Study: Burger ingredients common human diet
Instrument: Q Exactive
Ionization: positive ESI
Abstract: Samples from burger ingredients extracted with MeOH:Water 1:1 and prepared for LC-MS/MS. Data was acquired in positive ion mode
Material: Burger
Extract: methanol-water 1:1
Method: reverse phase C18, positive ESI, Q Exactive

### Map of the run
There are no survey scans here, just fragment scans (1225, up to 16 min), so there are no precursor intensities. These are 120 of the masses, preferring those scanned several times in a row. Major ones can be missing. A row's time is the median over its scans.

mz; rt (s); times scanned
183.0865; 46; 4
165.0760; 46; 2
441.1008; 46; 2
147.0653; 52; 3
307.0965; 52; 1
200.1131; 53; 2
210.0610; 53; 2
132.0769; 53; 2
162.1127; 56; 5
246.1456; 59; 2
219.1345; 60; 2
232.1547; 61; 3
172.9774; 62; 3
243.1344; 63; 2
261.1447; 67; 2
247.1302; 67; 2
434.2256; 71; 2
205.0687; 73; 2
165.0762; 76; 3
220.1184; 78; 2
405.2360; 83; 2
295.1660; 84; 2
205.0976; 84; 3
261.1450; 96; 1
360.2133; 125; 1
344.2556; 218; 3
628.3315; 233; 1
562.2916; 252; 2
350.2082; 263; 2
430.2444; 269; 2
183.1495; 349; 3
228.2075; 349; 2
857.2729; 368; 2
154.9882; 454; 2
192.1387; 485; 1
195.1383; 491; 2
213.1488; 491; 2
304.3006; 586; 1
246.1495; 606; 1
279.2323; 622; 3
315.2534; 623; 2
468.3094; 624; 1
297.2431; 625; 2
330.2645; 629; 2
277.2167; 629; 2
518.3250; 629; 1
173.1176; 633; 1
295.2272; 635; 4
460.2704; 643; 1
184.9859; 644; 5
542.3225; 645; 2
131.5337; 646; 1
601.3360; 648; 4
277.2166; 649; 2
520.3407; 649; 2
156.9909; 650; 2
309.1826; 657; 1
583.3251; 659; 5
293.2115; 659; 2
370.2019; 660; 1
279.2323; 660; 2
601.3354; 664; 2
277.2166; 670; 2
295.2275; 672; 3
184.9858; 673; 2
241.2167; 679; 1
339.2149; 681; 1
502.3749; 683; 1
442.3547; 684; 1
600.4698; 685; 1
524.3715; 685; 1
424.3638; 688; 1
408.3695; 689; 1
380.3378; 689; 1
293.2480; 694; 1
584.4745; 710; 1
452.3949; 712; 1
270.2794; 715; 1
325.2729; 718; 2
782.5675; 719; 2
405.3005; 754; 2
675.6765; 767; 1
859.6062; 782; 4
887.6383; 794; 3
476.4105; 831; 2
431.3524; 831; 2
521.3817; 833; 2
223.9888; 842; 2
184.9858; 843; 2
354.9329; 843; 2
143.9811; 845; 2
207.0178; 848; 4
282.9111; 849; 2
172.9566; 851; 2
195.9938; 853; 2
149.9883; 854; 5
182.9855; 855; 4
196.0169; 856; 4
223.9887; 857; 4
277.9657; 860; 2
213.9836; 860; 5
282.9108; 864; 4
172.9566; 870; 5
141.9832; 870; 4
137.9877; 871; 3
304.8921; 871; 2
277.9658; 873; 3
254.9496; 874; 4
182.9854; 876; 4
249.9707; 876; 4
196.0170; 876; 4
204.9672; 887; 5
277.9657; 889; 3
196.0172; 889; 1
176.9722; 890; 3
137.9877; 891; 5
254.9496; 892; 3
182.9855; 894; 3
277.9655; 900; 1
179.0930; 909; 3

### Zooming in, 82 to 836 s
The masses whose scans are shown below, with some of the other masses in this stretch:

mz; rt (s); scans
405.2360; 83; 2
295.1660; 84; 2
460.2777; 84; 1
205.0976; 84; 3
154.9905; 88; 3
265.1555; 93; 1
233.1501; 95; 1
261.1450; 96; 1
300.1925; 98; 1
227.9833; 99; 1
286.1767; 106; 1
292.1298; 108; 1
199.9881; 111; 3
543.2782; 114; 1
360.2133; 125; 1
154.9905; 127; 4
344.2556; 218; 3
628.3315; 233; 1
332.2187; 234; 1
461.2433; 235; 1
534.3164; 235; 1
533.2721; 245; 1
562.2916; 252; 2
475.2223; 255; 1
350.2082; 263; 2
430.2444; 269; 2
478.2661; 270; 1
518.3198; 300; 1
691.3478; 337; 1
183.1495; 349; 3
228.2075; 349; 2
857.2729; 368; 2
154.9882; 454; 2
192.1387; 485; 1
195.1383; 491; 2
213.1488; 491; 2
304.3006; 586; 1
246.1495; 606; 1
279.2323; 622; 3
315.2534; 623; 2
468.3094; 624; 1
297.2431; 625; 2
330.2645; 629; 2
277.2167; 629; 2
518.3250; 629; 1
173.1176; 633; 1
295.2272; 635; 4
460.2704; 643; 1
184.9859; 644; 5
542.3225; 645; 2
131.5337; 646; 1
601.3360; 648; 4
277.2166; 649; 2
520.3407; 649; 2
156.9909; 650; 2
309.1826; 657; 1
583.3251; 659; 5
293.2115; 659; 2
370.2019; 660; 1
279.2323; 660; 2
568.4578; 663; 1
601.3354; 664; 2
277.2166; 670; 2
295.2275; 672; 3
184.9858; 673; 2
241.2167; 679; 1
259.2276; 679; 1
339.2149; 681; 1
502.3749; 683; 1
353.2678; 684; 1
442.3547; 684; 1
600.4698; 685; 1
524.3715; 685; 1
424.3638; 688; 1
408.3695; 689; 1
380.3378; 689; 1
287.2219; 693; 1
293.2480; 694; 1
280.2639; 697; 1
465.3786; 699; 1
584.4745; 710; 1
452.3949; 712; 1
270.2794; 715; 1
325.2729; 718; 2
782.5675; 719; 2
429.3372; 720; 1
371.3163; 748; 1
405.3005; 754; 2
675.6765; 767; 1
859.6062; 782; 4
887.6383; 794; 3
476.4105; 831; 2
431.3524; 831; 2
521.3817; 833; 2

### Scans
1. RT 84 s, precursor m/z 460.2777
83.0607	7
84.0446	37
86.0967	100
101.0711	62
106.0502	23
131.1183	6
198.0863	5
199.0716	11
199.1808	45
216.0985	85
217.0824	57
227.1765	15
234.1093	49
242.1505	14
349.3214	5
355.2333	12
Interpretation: Best ion formula, uncertain: C20H38N5O7+. This ion alone may not settle the call. Estimated probability 0.61.
Peak formulas, by exact mass: 242.1505 = C11H20N3O3+; 234.1093 = C8H16N3O5+; 227.1765 = C12H23N2O2+; 217.0824 = C8H13N2O5+; 216.0985 = C8H14N3O4+; 199.1808 = C11H23N2O+; 199.0716 = C8H11N2O4+; 131.1183 = C6H15N2O+; 106.0502 = C3H8NO3+; 101.0711 = C4H9N2O+; 86.0967 = C5H12N+; 84.0446 = C4H6NO+; 83.0607 = C4H7N2+

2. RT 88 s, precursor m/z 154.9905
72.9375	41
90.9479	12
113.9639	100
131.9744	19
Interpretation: Reads as inorganic or metal-containing ion. Estimated probability 0.80.

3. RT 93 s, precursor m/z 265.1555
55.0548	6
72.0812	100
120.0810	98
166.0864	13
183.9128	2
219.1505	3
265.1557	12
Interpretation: [M+H]+ of C14H20N2O3; probably Valylphenylalanine, CC(C)C(N)C(=O)NC(Cc1ccccc1)C(=O)O or a near isomer. Estimated probability 0.75.
Peak formulas, by exact mass: 265.1557 = C14H21N2O3+ (precursor); 166.0864 = C9H12NO2+ loss of C5H9NO; 120.0810 = C8H10N+ loss of C6H11NO3; 72.0812 = C4H10N+ loss of C10H11NO3; 55.0548 = C4H7+

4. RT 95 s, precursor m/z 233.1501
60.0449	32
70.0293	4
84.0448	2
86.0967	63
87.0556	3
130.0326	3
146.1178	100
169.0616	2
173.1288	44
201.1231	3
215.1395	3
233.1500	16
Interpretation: Ion formula C10H21N2O4+; adduct and structure open. Estimated probability 1.00. Likely class: Carboxylic acids and derivatives.
Peak formulas, by exact mass: 233.1500 = C10H21N2O4+ (precursor); 173.1288 = C8H17N2O2+ loss of C2H4O2; 146.1178 = C7H16NO2+ loss of C3H5NO2; 86.0967 = C5H12N+ loss of C5H9NO4; 70.0293 = C3H4NO+ loss of C7H17NO3; 60.0449 = C2H6NO+ loss of C8H15NO3

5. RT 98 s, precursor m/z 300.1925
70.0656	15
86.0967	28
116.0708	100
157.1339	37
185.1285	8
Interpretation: Likely formula C14H25N3O4 ([M+H]+, ion C14H26N3O4+). Estimated probability 1.00.
Peak formulas, by exact mass: 185.1285 = C9H17N2O2+ loss of C5H9NO2; 157.1339 = C8H17N2O+ loss of C6H9NO3; 116.0708 = C5H10NO2+ loss of C9H16N2O2; 86.0967 = C5H12N+; 70.0656 = C4H8N+
Chance of each structure for C14H25N3O4 [M+H]+: Ala-Ile-Pro, CCC(C)C(NC(=O)C(C)N)C(=O)N1CCCC1C(=O)O 11%; Ala-Leu-Pro, CC(C)CC(NC(=O)C(C)N)C(=O)N1CCCC1C(=O)O 9%; not listed 80%

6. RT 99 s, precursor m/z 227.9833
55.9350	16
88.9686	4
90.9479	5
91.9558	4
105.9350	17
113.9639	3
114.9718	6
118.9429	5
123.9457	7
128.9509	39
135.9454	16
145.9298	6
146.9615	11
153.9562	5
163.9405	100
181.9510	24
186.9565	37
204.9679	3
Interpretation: Reads as inorganic or metal-containing ion. Estimated probability 0.80.

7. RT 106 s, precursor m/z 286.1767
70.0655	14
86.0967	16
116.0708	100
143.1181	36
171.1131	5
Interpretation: Likely formula C13H23N3O4 ([M+H]+, ion C13H24N3O4+). Estimated probability 0.97.
Peak formulas, by exact mass: 171.1131 = C8H15N2O2+ loss of C5H9NO2; 143.1181 = C7H15N2O+ loss of C6H9NO3; 116.0708 = C5H10NO2+ loss of C8H14N2O2; 86.0967 = C5H12N+; 70.0655 = C4H8N+
Chance of each structure for C13H23N3O4 [M+H]+: Gly-Leu-Pro, CC(C)CC(NC(=O)CN)C(=O)N1CCCC1C(=O)O 14%; Ala-Val-Pro, CC(N)C(=O)NC(C(=O)N1CCCC1C(=O)O)C(C)C 9%; Gly-Ile-Pro, CCC(C)C(NC(=O)CN)C(=O)N1CCCC1C(=O)O 6%; CC(C)CC(N)C(=O)NCC(=O)N1CCCC1C(=O)O 6%; Val-Ala-Pro, CC(NC(=O)C(N)C(C)C)C(=O)N1CCCC1C(=O)O 3%; not listed 62%

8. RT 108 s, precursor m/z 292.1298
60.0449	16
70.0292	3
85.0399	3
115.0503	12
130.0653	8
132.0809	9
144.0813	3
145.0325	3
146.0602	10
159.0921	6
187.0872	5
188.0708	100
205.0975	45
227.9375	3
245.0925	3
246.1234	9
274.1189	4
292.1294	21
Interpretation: [M+H]+ of C14H17N3O4; probably NC(CO)C(=O)NC(Cc1c[nH]c2ccccc12)C(=O)O or a near isomer. Estimated probability 0.74. Likely class: Carboxylic acids and derivatives.
Peak formulas, by exact mass: 292.1294 = C14H18N3O4+ (precursor); 274.1189 = C14H16N3O3+ loss of H2O; 246.1234 = C13H16N3O2+ loss of CH2O2; 205.0975 = C11H13N2O2+ loss of C3H5NO2; 188.0708 = C11H10NO2+ loss of C3H8N2O2; 187.0872 = C11H11N2O+ loss of C3H7NO3; 159.0921 = C10H11N2+ loss of C4H7NO4; 146.0602 = C9H8NO+ loss of C5H10N2O3; 132.0809 = C9H10N+ loss of C5H8N2O4; 130.0653 = C9H8N+ loss of C5H10N2O4; 115.0503 = C4H7N2O2+ loss of C10H11NO2; 60.0449 = C2H6NO+

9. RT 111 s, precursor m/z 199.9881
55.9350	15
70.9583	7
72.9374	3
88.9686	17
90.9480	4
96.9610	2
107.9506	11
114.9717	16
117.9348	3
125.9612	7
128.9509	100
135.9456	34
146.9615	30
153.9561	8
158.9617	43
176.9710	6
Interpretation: Reads as inorganic or metal-containing ion. Estimated probability 0.80.

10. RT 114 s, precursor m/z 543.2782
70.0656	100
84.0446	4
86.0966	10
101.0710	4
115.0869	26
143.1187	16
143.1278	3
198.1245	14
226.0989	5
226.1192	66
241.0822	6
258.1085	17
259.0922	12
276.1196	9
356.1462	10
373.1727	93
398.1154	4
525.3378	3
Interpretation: Likely formula C23H38N6O9 ([M+H]+, ion C23H39N6O9+). Estimated probability 0.99.
Peak formulas, by exact mass: 373.1727 = C15H25N4O7+ loss of C8H14N2O2; 356.1462 = C15H22N3O7+ loss of C8H17N3O2; 276.1196 = C10H18N3O6+; 259.0922 = C10H15N2O6+; 258.1085 = C10H16N3O5+; 241.0822 = C10H13N2O5+; 226.1192 = C10H16N3O3+; 198.1245 = C9H16N3O2+; 143.1187 = C7H15N2O+; 115.0869 = C5H11N2O+; 101.0710 = C4H9N2O+; 86.0966 = C5H12N+; 84.0446 = C4H6NO+; 70.0656 = C4H8N+
Chance of each structure for C23H38N6O9 [M+H]+: CCC(C)C(NC(=O)CN)C(=O)N1CCCC1C(=O)NC(CCC(N)=O)C(=O)NC(CCC(=O)O)C(=O)O (in silico) 10%; CC(C)CC(NC(=O)CN)C(=O)N1CCCC1C(=O)NC(CCC(N)=O)C(=O)NC(CCC(=O)O)C(=O)O (in silico) 7%; not listed 83%

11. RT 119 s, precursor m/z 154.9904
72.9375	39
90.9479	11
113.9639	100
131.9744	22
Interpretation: Reads as inorganic or metal-containing ion. Estimated probability 0.80.

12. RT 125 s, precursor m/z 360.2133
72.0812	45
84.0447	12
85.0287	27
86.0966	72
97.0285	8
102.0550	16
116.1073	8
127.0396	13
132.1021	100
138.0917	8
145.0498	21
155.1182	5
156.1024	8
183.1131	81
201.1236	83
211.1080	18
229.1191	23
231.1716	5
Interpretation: Tentatively Glu-Val-Leu, CC(C)CC(NC(=O)C(NC(=O)C(N)CCC(=O)O)C(C)C)C(=O)O or a related isomer (C16H29N3O6, [M+H]+). Estimated probability 0.52.
Peak formulas, by exact mass: 231.1716 = C11H23N2O3+ loss of C5H7NO3; 229.1191 = C10H17N2O4+ loss of C6H13NO2; 211.1080 = C10H15N2O3+ loss of C6H15NO3; 201.1236 = C9H17N2O3+ loss of C7H13NO3; 183.1131 = C9H15N2O2+ loss of C7H15NO4; 156.1024 = C8H14NO2+; 155.1182 = C8H15N2O+; 145.0498 = C6H9O4+; 138.0917 = C8H12NO+; 132.1021 = C6H14NO2+; 127.0396 = C6H7O3+; 116.1073 = C6H14NO+; 102.0550 = C4H8NO2+; 97.0285 = C5H5O2+; 86.0966 = C5H12N+; 85.0287 = C4H5O2+; 84.0447 = C4H6NO+; 72.0812 = C4H10N+
Chance of each structure for C16H29N3O6 [M+H]+: Glu-Val-Leu, CC(C)CC(NC(=O)C(NC(=O)C(N)CCC(=O)O)C(C)C)C(=O)O 36%; Glu-Val-Ile, CCC(C)C(NC(=O)C(NC(=O)C(N)CCC(=O)O)C(C)C)C(=O)O 5%; not listed 59%

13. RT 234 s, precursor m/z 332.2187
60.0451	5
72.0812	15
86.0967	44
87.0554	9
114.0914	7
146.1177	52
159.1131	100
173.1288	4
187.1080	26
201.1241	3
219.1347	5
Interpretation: Likely formula C15H29N3O5 ([M+H]+, ion C15H30N3O5+). Estimated probability 1.00.
Peak formulas, by exact mass: 219.1347 = C9H19N2O4+ loss of C6H11NO; 187.1080 = C8H15N2O3+ loss of C7H15NO2; 159.1131 = C7H15N2O2+ loss of C8H15NO3; 146.1177 = C7H16NO2+ loss of C8H14N2O3; 114.0914 = C6H12NO+; 87.0554 = C3H7N2O+; 86.0967 = C5H12N+; 72.0812 = C4H10N+; 60.0451 = C2H6NO+

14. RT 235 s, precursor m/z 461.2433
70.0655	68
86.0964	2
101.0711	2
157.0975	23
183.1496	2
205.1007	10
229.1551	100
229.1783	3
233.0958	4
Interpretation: Ion formula C20H37N4O6S+; adduct and structure open. Estimated probability 1.00. Likely class: Carboxylic acids and derivatives.
Peak formulas, by exact mass: 229.1551 = C11H21N2O3+; 157.0975 = C7H13N2O2+; 70.0655 = C4H8N+

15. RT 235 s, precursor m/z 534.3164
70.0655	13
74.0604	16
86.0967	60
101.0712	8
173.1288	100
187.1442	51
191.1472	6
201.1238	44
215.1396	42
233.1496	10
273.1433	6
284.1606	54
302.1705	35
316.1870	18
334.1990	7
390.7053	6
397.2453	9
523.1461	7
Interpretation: Likely formula C23H43N5O9 ([M+H]+, ion C23H44N5O9+). Estimated probability 0.90.
Peak formulas, by exact mass: 397.2453 = C19H33N4O5+ loss of C4H11NO4; 316.1870 = C14H26N3O5+; 284.1606 = C13H22N3O4+; 233.1496 = C10H21N2O4+; 215.1396 = C10H19N2O3+; 201.1238 = C9H17N2O3+; 187.1442 = C9H19N2O2+; 173.1288 = C8H17N2O2+; 101.0712 = C4H9N2O+; 86.0967 = C5H12N+; 74.0604 = C3H8NO+; 70.0655 = C4H8N+

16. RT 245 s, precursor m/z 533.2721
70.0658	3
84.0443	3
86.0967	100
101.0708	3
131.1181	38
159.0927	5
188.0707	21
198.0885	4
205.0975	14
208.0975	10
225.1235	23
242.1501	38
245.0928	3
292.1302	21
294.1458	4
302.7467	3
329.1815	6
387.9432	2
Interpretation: Likely formula C25H36N6O7 ([M+H]+, ion C25H37N6O7+). Estimated probability 0.99.
Peak formulas, by exact mass: 329.1815 = C14H25N4O5+; 292.1302 = C14H18N3O4+; 242.1501 = C11H20N3O3+; 225.1235 = C11H17N2O3+; 208.0975 = C11H14NO3+; 205.0975 = C11H13N2O2+; 188.0707 = C11H10NO2+; 159.0927 = C10H11N2+; 131.1181 = C6H15N2O+; 86.0967 = C5H12N+
Chance of each structure for C25H36N6O7 [M+H]+: CC(C)CC(N)C(=O)NC(CCC(N)=O)C(=O)NC(CO)C(=O)NC(Cc1c[nH]c2ccccc12)C(=O)O (in silico) 13%; not listed 87%

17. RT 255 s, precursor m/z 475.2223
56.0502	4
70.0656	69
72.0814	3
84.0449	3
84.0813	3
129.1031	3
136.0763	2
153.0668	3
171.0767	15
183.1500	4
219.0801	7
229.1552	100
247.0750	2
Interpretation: Ion formula C20H35N4O7S+; adduct and structure open. Estimated probability 1.00.
Peak formulas, by exact mass: 229.1552 = C11H21N2O3+; 171.0767 = C7H11N2O3+; 70.0656 = C4H8N+

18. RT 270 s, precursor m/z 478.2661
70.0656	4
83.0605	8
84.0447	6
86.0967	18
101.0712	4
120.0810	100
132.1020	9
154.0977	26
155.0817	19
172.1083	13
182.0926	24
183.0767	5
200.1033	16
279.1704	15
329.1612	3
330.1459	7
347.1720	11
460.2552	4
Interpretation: Likely formula C23H35N5O6 ([M+H]+, ion C23H36N5O6+). Estimated probability 1.00. Likely class: Polypeptides.
Peak formulas, by exact mass: 460.2552 = C23H34N5O5+ loss of H2O; 347.1720 = C17H23N4O4+ loss of C6H13NO2; 330.1459 = C17H20N3O4+ loss of C6H16N2O2; 279.1704 = C15H23N2O3+ loss of C8H13N3O3; 200.1033 = C8H14N3O3+; 183.0767 = C8H11N2O3+; 182.0926 = C8H12N3O2+; 172.1083 = C7H14N3O2+; 155.0817 = C7H11N2O2+; 154.0977 = C7H12N3O+; 132.1020 = C6H14NO2+; 120.0810 = C8H10N+; 101.0712 = C4H9N2O+; 86.0967 = C5H12N+; 84.0447 = C4H6NO+; 83.0605 = C4H7N2+; 70.0656 = C4H8N+

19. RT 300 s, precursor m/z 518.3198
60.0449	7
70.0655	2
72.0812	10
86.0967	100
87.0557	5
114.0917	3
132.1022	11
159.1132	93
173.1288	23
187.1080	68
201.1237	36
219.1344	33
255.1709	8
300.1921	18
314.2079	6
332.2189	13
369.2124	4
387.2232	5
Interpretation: Likely formula C23H43N5O8 ([M+H]+, ion C23H44N5O8+). Estimated probability 0.99.
Peak formulas, by exact mass: 332.2189 = C15H30N3O5+ loss of C8H14N2O3; 314.2079 = C15H28N3O4+; 300.1921 = C14H26N3O4+; 255.1709 = C13H23N2O3+; 219.1344 = C9H19N2O4+; 201.1237 = C9H17N2O3+; 187.1080 = C8H15N2O3+; 173.1288 = C8H17N2O2+; 159.1132 = C7H15N2O2+; 132.1022 = C6H14NO2+; 87.0557 = C3H7N2O+; 86.0967 = C5H12N+; 72.0812 = C4H10N+; 60.0449 = C2H6NO+

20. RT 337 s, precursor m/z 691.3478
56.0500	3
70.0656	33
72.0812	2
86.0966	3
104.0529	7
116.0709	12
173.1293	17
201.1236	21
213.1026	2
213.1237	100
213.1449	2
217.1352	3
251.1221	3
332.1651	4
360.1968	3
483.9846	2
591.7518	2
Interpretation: Ion formula C33H51N6O8S+; adduct and structure open. Estimated probability 0.98.
Peak formulas, by exact mass: 213.1237 = C10H17N2O3+; 201.1236 = C9H17N2O3+; 173.1293 = C8H17N2O2+; 116.0709 = C5H10NO2+; 104.0529 = C4H10NS+; 70.0656 = C4H8N+

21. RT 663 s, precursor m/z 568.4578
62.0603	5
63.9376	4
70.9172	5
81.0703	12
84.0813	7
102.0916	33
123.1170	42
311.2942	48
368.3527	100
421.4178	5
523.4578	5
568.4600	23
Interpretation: Ion formula C33H62NO6+; adduct and structure open. Estimated probability 0.99.
Peak formulas, by exact mass: 568.4600 = C33H62NO6+ (precursor); 368.3527 = C23H46NO2+; 311.2942 = C20H39O2+; 123.1170 = C9H15+; 102.0916 = C5H12NO+; 84.0813 = C5H10N+; 81.0703 = C6H9+; 62.0603 = C2H8NO+

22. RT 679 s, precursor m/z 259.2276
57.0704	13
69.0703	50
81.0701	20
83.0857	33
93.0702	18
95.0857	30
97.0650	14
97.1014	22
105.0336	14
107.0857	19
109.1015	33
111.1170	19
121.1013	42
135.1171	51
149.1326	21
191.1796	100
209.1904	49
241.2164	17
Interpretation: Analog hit: Methyl 12-hydroxyoctadecanoate | CCCCCCC(O)CCCCCCCCCCC(=O)OC | [M+H]+ | delta -56.0626 | -C4H8. Formula C15H30O3, [M+H]+. Most simply C4H8 fewer (shorter chain), position undetermined. The formula is firmer than the structure.
Peak formulas, by exact mass: 209.1904 = C14H25O+; 191.1796 = C14H23+; 135.1171 = C10H15+; 121.1013 = C9H13+; 111.1170 = C8H15+ loss of C7H16O3; 109.1015 = C8H13+; 107.0857 = C8H11+; 97.1014 = C7H13+ loss of C8H18O3; 97.0650 = C6H9O+; 95.0857 = C7H11+; 93.0702 = C7H9+; 83.0857 = C6H11+ loss of C9H20O3; 81.0701 = C6H9+; 69.0703 = C5H9+ loss of C10H22O3; 57.0704 = C4H9+

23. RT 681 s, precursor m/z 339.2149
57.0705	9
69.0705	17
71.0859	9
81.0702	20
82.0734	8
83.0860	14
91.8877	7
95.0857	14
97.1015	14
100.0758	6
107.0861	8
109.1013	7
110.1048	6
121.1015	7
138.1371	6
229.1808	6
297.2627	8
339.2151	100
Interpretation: Ion formula C17H32NaO5+; adduct and structure open. This ion alone may not settle the call. Estimated probability 0.92.
Peak formulas, by exact mass: 339.2151 = C17H32NaO5+ (precursor); 229.1808 = C13H25O3+ loss of C4H7NaO2; 121.1015 = C9H13+; 109.1013 = C8H13+; 107.0861 = C8H11+; 97.1015 = C7H13+; 95.0857 = C7H11+; 83.0860 = C6H11+; 81.0702 = C6H9+; 71.0859 = C5H11+; 69.0705 = C5H9+; 57.0705 = C4H9+

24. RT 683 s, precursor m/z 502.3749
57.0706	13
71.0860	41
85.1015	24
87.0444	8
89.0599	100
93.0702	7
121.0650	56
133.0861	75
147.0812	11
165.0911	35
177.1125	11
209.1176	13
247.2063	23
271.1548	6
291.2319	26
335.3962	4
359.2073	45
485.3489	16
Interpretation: Ion formula C27H52NO7+; adduct and structure open. Estimated probability 1.00.
Peak formulas, by exact mass: 485.3489 = C27H49O7+ loss of NH3; 359.2073 = C18H31O7+ loss of C9H21N; 271.1548 = C14H23O5+; 247.2063 = C17H27O+; 209.1176 = C12H17O3+; 165.0911 = C10H13O2+; 147.0812 = C10H11O+; 121.0650 = C8H9O+; 93.0702 = C7H9+; 87.0444 = C4H7O2+; 85.1015 = C6H13+; 71.0860 = C5H11+; 57.0706 = C4H9+

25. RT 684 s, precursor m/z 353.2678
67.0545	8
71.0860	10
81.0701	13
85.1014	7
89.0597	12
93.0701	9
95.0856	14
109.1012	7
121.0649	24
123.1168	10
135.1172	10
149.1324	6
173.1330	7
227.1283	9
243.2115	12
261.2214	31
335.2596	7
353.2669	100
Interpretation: C21H36O4, [M+H]+: MG 18:3 or an isomer (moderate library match). The chain is known only by its carbons and double bonds.
Peak formulas, by exact mass: 353.2669 = C21H37O4+ (precursor); 335.2596 = C21H35O3+ loss of H2O; 261.2214 = C18H29O+ loss of C3H8O3; 243.2115 = C18H27+; 227.1283 = C12H19O4+ loss of C9H18; 173.1330 = C13H17+; 149.1324 = C11H17+; 135.1172 = C10H15+; 123.1168 = C9H15+; 121.0649 = C8H9O+; 109.1012 = C8H13+; 95.0856 = C7H11+; 93.0701 = C7H9+; 81.0701 = C6H9+

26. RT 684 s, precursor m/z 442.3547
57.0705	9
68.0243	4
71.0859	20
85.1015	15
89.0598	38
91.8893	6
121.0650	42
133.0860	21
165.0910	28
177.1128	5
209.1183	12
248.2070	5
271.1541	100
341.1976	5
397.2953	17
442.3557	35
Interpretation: Ion formula C25H48NO5+; adduct and structure open. Estimated probability 0.96.
Peak formulas, by exact mass: 442.3557 = C25H48NO5+ (precursor); 397.2953 = C23H41O5+ loss of C2H7N; 271.1541 = C14H23O5+ loss of C11H25N; 209.1183 = C12H17O3+; 165.0910 = C10H13O2+; 121.0650 = C8H9O+; 85.1015 = C6H13+; 71.0859 = C5H11+; 57.0705 = C4H9+

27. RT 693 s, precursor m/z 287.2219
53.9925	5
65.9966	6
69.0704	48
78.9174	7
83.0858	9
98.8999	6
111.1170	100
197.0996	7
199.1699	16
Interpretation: C16H30O4, seen as [M+H]+; assigned to 2,2,4-Trimethyl-1,3-pentadienol diisobutyrate, CC(C)C(=O)OCC(C)(C)C(OC(=O)C(C)C)C(C)C. Estimated probability 0.90. Likely class: Carboxylic acids and derivatives.
Peak formulas, by exact mass: 199.1699 = C12H23O2+ loss of C4H8O2; 111.1170 = C8H15+ loss of C8H16O4; 83.0858 = C6H11+; 69.0704 = C5H9+
Chance of each structure for C16H30O4 [M+H]+: 2,2,4-Trimethyl-1,3-pentadienol diisobutyrate, CC(C)C(=O)OCC(C)(C)C(OC(=O)C(C)C)C(C)C 90%; not listed 10%

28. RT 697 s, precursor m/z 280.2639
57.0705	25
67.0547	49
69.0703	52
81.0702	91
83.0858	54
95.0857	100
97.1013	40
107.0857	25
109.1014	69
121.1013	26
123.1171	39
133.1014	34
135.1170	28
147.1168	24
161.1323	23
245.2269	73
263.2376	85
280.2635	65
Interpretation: Ion formula C18H34NO+; adduct and structure open. Estimated probability 1.00.
Peak formulas, by exact mass: 280.2635 = C18H34NO+ (precursor); 263.2376 = C18H31O+ loss of NH3; 245.2269 = C18H29+ loss of H2O + NH3; 147.1168 = C11H15+; 135.1170 = C10H15+ loss of C8H19NO; 133.1014 = C10H13+; 123.1171 = C9H15+ loss of C9H19NO; 121.1013 = C9H13+ loss of C9H21NO; 109.1014 = C8H13+ loss of C10H21NO; 107.0857 = C8H11+ loss of C10H23NO; 97.1013 = C7H13+ loss of C11H21NO; 95.0857 = C7H11+ loss of C11H23NO; 83.0858 = C6H11+ loss of C12H23NO; 81.0702 = C6H9+ loss of C12H25NO; 69.0703 = C5H9+; 67.0547 = C5H7+; 57.0705 = C4H9+

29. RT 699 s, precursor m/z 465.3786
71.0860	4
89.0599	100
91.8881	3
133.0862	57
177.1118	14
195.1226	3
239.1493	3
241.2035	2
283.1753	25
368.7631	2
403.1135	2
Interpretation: Likely formula C25H52O7 ([M+H]+, ion C25H53O7+). Estimated probability 0.99.
Peak formulas, by exact mass: 283.1753 = C12H27O7+ loss of C13H26; 71.0860 = C5H11+
Chance of each structure for C25H52O7 [M+H]+: CCCCCCCCCCCCCOCCOCCOCCOCCOCCOCCO 18%; CCCCCCCCCCCC(C)OCCOCCOCCOCCOCCOCCO (in silico) 9%; not listed 73%

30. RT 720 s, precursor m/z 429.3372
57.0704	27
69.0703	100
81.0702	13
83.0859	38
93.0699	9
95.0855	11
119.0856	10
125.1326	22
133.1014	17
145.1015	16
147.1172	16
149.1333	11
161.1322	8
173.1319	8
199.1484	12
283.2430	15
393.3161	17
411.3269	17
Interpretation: Tentative: Ergosterol peroxide (C28H44O3, [M+H]+), CC(C)C(C)C=CC(C)C1CCC2C1(C)CCC1C23C=CC2(CC(O)CCC12C)OO3, or a close isomer.
Peak formulas, by exact mass: 411.3269 = C28H43O2+ loss of H2O; 393.3161 = C28H41O+ loss of 2 H2O; 199.1484 = C15H19+; 161.1322 = C12H17+; 149.1333 = C11H17+; 147.1172 = C11H15+; 145.1015 = C11H13+; 133.1014 = C10H13+; 125.1326 = C9H17+; 119.0856 = C9H11+; 95.0855 = C7H11+; 93.0699 = C7H9+; 83.0859 = C6H11+; 81.0702 = C6H9+; 69.0703 = C5H9+; 57.0704 = C4H9+

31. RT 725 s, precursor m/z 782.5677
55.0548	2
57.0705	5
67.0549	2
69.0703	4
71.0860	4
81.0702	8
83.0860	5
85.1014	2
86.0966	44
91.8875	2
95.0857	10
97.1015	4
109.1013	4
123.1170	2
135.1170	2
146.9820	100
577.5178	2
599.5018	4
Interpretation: [M+Na]+ of PC 34:1, C42H82NO8P. Estimated probability 0.92.
Peak formulas, by exact mass: 599.5018 = C37H68NaO4+ loss of C5H14NO4P; 146.9820 = C2H5NaO4P+; 109.1013 = C8H13+; 97.1015 = C7H13+; 95.0857 = C7H11+; 86.0966 = C5H12N+; 83.0860 = C6H11+; 81.0702 = C6H9+; 69.0703 = C5H9+; 57.0705 = C4H9+

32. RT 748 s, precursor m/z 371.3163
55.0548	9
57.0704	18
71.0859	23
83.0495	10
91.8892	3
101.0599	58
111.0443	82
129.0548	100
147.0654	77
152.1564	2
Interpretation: Putatively Di(2-ethylhexyl) adipate (C22H42O4, [M+H]+): CCCCC(CC)COC(=O)CCCCC(=O)OCC(CC)CCCC.
Peak formulas, by exact mass: 147.0654 = C6H11O4+; 129.0548 = C6H9O3+; 111.0443 = C6H7O2+; 101.0599 = C5H9O2+; 83.0495 = C5H7O+; 71.0859 = C5H11+; 57.0704 = C4H9+ from *CCCC; 55.0548 = C4H7+

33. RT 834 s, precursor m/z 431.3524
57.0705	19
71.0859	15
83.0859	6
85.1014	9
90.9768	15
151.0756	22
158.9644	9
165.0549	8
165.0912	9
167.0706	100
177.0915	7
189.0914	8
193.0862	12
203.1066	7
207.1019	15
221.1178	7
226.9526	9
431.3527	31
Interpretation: Ion formula C28H47O3+; adduct and structure open. Estimated probability 0.99.
Peak formulas, by exact mass: 431.3527 = C28H47O3+ (precursor); 221.1178 = C13H17O3+; 207.1019 = C12H15O3+; 203.1066 = C13H15O2+; 193.0862 = C11H13O3+; 189.0914 = C12H13O2+; 177.0915 = C11H13O2+; 167.0706 = C9H11O3+; 165.0912 = C10H13O2+; 165.0549 = C9H9O3+; 151.0756 = C9H11O2+; 85.1014 = C6H13+; 83.0859 = C6H11+; 71.0859 = C5H11+; 57.0705 = C4H9+

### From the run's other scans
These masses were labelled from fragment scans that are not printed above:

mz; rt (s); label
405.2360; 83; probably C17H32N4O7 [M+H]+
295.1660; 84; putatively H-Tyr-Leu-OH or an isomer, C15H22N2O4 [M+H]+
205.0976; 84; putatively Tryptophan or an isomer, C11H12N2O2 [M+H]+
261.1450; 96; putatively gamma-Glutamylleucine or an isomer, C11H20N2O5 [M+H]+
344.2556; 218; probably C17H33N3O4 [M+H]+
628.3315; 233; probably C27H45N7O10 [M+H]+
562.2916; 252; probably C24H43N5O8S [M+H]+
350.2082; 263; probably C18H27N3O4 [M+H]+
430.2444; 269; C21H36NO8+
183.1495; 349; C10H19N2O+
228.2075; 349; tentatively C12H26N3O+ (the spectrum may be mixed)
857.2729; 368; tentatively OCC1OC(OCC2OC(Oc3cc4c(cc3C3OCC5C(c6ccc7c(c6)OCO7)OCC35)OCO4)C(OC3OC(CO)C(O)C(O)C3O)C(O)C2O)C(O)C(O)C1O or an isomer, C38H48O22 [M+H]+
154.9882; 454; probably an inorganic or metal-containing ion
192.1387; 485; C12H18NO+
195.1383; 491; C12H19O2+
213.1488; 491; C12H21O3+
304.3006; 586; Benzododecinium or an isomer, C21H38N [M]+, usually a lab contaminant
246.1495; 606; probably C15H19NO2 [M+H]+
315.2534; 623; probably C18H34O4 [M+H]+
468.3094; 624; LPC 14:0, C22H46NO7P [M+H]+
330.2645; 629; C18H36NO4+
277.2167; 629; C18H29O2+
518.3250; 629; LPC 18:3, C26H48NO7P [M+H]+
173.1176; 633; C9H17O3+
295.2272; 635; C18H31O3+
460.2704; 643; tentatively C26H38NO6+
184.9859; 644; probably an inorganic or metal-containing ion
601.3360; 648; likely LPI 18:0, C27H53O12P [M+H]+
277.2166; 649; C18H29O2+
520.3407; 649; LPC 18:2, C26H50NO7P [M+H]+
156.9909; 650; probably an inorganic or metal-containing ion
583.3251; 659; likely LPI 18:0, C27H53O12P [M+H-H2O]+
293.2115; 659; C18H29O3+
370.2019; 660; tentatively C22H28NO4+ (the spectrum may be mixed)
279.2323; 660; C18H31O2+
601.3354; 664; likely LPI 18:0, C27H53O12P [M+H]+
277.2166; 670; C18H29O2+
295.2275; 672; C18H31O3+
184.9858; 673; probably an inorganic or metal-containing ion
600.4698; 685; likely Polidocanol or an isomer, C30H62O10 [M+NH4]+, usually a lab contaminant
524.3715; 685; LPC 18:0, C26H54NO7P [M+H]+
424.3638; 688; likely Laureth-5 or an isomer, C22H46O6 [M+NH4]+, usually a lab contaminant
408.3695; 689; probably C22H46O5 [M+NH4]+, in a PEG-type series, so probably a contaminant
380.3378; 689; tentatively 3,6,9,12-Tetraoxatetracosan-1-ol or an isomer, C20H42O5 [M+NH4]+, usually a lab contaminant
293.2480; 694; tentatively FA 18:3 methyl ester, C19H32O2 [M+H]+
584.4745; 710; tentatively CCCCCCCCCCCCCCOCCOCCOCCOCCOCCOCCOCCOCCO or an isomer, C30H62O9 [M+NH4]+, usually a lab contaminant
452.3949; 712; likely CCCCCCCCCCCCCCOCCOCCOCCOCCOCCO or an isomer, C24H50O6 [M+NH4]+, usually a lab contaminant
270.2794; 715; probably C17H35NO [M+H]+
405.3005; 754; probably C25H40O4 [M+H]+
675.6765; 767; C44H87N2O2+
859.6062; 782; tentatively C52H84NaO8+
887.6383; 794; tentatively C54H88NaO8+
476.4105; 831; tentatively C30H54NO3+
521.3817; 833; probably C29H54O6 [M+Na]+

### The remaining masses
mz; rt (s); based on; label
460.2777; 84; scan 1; tentatively C20H38N5O7+
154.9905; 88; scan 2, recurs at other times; probably an inorganic or metal-containing ion (perhaps background, or a peak's tail)
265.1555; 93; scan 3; likely Valylphenylalanine or an isomer, C14H20N2O3 [M+H]+
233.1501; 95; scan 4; C10H21N2O4+
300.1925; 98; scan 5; probably C14H25N3O4 [M+H]+
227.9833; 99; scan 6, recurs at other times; probably an inorganic or metal-containing ion (perhaps background, or a peak's tail)
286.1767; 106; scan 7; probably C13H23N3O4 [M+H]+
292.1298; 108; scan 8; likely NC(CO)C(=O)NC(Cc1c[nH]c2ccccc12)C(=O)O or an isomer, C14H17N3O4 [M+H]+
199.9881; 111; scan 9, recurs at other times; probably an inorganic or metal-containing ion (perhaps background, or a peak's tail)
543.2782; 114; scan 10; probably C23H38N6O9 [M+H]+
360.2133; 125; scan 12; tentatively Glu-Val-Leu or an isomer, C16H29N3O6 [M+H]+
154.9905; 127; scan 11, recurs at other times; probably an inorganic or metal-containing ion (perhaps background, or a peak's tail)
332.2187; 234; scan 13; probably C15H29N3O5 [M+H]+
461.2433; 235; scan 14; C20H37N4O6S+
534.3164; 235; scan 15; probably C23H43N5O9 [M+H]+
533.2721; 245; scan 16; probably C25H36N6O7 [M+H]+
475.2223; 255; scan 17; C20H35N4O7S+
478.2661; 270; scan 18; probably C23H35N5O6 [M+H]+
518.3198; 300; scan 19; probably C23H43N5O8 [M+H]+
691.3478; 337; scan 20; C33H51N6O8S+
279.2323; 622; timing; probably [M+H-2H2O]+ of the molecule that gives 315.2534 (C18H34O4)
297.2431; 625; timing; probably [M+H-H2O]+ of the molecule that gives 315.2534 (C18H34O4)
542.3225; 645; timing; probably [M+Na]+ of the molecule that gives 520.3407 (LPC 18:2)
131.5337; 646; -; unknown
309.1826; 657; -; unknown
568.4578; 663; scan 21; C33H62NO6+
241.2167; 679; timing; probably [M+H-H2O]+ of the molecule that gives 259.2276 (C15H30O3)
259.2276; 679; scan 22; probably C15H30O3 [M+H]+
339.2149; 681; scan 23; probably C17H32NaO5+
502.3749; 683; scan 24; C27H52NO7+
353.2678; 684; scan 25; tentatively MG 18:3 or an isomer, C21H36O4 [M+H]+
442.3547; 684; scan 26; C25H48NO5+
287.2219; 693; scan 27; 2,2,4-Trimethyl-1,3-pentadienol diisobutyrate, C16H30O4 [M+H]+, usually a lab contaminant
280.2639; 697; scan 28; C18H34NO+
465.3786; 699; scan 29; probably C25H52O7 [M+H]+
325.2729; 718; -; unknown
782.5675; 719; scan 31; PC 34:1, C42H82NO8P [M+Na]+
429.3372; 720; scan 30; tentatively Ergosterol peroxide or an isomer, C28H44O3 [M+H]+
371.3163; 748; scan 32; putatively Di(2-ethylhexyl) adipate, C22H42O4 [M+H]+, usually a lab contaminant
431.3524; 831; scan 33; C28H47O3+

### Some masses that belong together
- At 623 s, 3 masses probably come from one molecule, C18H34O4: 315.2534 [M+H]+, 297.2431 [M+H-H2O]+ and 279.2323 [M+H-2H2O]+.
- At 649 s, 2 masses probably come from one molecule, LPC 18:2 (C26H50NO7P): 520.3407 [M+H]+ and 542.3225 [M+Na]+.
- At 679 s, 2 masses probably come from one molecule, C15H30O3: 259.2276 [M+H]+ and 241.2167 [M+H-H2O]+.